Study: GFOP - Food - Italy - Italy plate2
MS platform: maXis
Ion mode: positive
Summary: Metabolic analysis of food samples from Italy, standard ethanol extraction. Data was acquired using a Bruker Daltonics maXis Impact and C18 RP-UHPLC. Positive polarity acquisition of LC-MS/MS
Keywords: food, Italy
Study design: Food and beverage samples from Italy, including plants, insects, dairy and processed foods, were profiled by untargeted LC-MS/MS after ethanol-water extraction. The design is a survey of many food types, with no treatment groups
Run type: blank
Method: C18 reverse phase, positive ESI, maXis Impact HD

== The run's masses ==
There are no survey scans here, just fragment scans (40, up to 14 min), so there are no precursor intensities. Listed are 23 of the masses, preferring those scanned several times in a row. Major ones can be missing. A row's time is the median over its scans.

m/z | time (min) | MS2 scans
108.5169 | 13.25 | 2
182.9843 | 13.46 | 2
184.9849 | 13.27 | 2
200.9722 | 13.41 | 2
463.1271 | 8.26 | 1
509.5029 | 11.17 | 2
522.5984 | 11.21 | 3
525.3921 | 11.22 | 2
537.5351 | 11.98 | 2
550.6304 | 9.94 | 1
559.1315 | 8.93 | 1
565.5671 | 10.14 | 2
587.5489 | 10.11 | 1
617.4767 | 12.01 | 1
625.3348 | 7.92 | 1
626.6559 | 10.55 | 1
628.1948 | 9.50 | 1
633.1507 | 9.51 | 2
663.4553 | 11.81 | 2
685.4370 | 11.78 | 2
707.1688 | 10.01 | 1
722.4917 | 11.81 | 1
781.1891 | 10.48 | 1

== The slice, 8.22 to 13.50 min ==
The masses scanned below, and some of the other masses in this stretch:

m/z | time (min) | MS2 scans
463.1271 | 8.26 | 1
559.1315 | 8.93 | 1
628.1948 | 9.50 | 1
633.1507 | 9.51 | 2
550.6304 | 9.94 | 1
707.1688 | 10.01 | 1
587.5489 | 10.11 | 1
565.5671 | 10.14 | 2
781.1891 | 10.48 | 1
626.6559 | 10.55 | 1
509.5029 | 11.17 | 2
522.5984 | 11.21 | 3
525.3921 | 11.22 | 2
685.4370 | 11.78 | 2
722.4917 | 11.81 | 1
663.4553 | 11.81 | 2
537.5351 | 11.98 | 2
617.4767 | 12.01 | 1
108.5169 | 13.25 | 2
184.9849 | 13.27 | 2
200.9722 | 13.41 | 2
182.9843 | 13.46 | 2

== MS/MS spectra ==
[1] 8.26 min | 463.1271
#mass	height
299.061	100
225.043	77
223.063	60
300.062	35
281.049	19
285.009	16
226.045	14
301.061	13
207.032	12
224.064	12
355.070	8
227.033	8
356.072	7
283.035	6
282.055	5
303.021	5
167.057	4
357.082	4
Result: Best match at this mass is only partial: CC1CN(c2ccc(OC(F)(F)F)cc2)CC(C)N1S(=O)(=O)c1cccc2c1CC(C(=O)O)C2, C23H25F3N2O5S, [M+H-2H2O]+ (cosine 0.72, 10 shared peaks).

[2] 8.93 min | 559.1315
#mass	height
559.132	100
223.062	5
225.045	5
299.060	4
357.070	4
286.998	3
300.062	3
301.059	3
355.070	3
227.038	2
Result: Reads as siloxane background ion. Confidence 0.95.

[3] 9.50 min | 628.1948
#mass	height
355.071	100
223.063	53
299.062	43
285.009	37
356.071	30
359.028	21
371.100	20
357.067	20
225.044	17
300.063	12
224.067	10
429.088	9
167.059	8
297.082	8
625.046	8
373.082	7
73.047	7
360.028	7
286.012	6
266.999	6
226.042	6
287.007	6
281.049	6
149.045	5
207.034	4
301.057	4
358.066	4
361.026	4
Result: Reads as siloxane background ion. Confidence 0.95.

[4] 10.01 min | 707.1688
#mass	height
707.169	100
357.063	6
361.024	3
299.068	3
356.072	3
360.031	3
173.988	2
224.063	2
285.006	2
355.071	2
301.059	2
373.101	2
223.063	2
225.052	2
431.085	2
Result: Reads as siloxane background ion. A better scan would help confirm this. Confidence 0.93.

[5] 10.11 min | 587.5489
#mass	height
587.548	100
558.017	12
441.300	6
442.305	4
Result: Ion formula C36H72N2NaO2+; adduct and structure open. Another ion of the same compound would help confirm this.

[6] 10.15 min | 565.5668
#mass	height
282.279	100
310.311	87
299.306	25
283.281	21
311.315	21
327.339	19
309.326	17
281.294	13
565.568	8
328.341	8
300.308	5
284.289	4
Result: Likely N-[2-(hexadecanoylamino)ethyl]octadecanamide, CCCCCCCCCCCCCCCCCC(=O)NCCNC(=O)CCCCCCCCCCCCCCC or a close isomer (C36H72N2O2, [M+H]+). Confidence 0.73. Likely class: Fatty Acyls.
Assigned peaks: 565.568 C36H73N2O2+ (precursor); 327.339 C20H43N2O+; 310.311 C20H40NO+; 309.326 C20H41N2+; 299.306 C18H39N2O+; 282.279 C18H36NO+; 281.294 C18H37N2+

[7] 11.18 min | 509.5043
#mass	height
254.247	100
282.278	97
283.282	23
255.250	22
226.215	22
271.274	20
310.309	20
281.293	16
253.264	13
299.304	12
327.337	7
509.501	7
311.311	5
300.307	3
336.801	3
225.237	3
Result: Tentatively N-[2-(tetradecanoylamino)ethyl]hexadecanamide, CCCCCCCCCCCCCCCC(=O)NCCNC(=O)CCCCCCCCCCCCC or a related isomer (C32H64N2O2, [M+H]+). Confidence 0.50. Likely class: Fatty Acyls.
Assigned peaks: 509.501 C32H65N2O2+ (precursor); 327.337 C20H43N2O+; 310.309 C20H40NO+; 299.304 C18H39N2O+; 282.278 C18H36NO+; 281.293 C18H37N2+; 271.274 C16H35N2O+; 254.247 C16H32NO+; 253.264 C16H33N2+; 226.215 C14H28NO+

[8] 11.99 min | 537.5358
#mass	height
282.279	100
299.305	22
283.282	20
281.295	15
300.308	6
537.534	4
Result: Tentatively N-[2-(hexadecanoylamino)ethyl]hexadecanamide, CCCCCCCCCCCCCCCC(=O)NCCNC(=O)CCCCCCCCCCCCCCC or a related isomer (C34H68N2O2, [M+H]+). Confidence 0.68. Likely class: Fatty Acyls.
Assigned peaks: 537.534 C34H69N2O2+ (precursor); 299.305 C18H39N2O+; 282.279 C18H36NO+; 281.295 C18H37N2+

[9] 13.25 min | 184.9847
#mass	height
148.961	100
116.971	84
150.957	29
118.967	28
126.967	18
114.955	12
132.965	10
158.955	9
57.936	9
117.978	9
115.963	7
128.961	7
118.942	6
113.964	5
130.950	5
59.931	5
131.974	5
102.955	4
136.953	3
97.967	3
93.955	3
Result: Reads as inorganic or metal-containing ion. Confidence 0.80.

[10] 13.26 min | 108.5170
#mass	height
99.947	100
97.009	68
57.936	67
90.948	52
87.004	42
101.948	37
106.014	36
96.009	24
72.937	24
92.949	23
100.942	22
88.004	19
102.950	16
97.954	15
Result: Reads as inorganic or metal-containing ion. A better scan would help confirm this. Confidence 0.70.

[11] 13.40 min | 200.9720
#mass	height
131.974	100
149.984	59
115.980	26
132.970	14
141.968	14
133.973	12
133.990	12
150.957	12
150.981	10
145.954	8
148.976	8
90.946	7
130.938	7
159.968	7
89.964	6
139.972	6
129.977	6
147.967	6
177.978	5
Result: Reads as inorganic or metal-containing ion. Confidence 0.80.

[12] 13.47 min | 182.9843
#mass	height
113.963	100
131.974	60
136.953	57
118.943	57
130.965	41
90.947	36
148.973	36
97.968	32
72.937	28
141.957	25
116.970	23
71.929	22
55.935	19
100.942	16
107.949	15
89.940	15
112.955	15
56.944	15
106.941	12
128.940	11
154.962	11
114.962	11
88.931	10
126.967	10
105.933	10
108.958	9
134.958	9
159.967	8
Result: Reads as inorganic or metal-containing ion. Confidence 0.80.

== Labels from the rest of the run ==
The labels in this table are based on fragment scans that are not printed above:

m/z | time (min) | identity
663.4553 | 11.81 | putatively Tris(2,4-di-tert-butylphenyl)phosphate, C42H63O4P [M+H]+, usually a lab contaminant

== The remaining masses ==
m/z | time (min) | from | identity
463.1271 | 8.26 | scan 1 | unlabelled
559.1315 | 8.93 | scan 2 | probably a siloxane background ion
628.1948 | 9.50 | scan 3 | probably a siloxane background ion
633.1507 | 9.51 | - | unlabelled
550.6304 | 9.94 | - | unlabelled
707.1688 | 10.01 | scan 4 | probably a siloxane background ion
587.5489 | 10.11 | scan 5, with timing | probably [M+Na]+ of the molecule that gives 565.5671 (likely N-[2-(hexadecanoylamino)ethyl]octadecanamide or an isomer), usually a lab contaminant
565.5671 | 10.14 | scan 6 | likely N-[2-(hexadecanoylamino)ethyl]octadecanamide or an isomer, C36H72N2O2 [M+H]+, usually a lab contaminant
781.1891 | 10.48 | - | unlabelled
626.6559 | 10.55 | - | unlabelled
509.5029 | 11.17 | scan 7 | tentatively N-[2-(tetradecanoylamino)ethyl]hexadecanamide or an isomer, C32H64N2O2 [M+H]+, usually a lab contaminant
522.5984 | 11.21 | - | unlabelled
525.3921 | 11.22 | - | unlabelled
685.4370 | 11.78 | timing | probably [M+Na]+ of the molecule that gives 663.4553 (putatively Tris(2,4-di-tert-butylphenyl)phosphate), usually a lab contaminant
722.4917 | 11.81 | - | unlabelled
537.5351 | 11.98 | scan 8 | tentatively N-[2-(hexadecanoylamino)ethyl]hexadecanamide or an isomer, C34H68N2O2 [M+H]+, usually a lab contaminant
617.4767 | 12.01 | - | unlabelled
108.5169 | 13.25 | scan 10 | probably an inorganic or metal-containing ion
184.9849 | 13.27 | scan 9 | probably an inorganic or metal-containing ion
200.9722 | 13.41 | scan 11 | probably an inorganic or metal-containing ion
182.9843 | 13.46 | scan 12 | probably an inorganic or metal-containing ion

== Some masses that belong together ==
- At 10.14 min, 2 masses probably come from one molecule, likely N-[2-(hexadecanoylamino)ethyl]octadecanamide or an isomer (C36H72N2O2), usually a lab contaminant: 565.5671 [M+H]+ and 587.5489 [M+Na]+.
- At 11.81 min, 2 masses probably come from one molecule, putatively Tris(2,4-di-tert-butylphenyl)phosphate (C42H63O4P), usually a lab contaminant: 663.4553 [M+H]+ and 685.4370 [M+Na]+.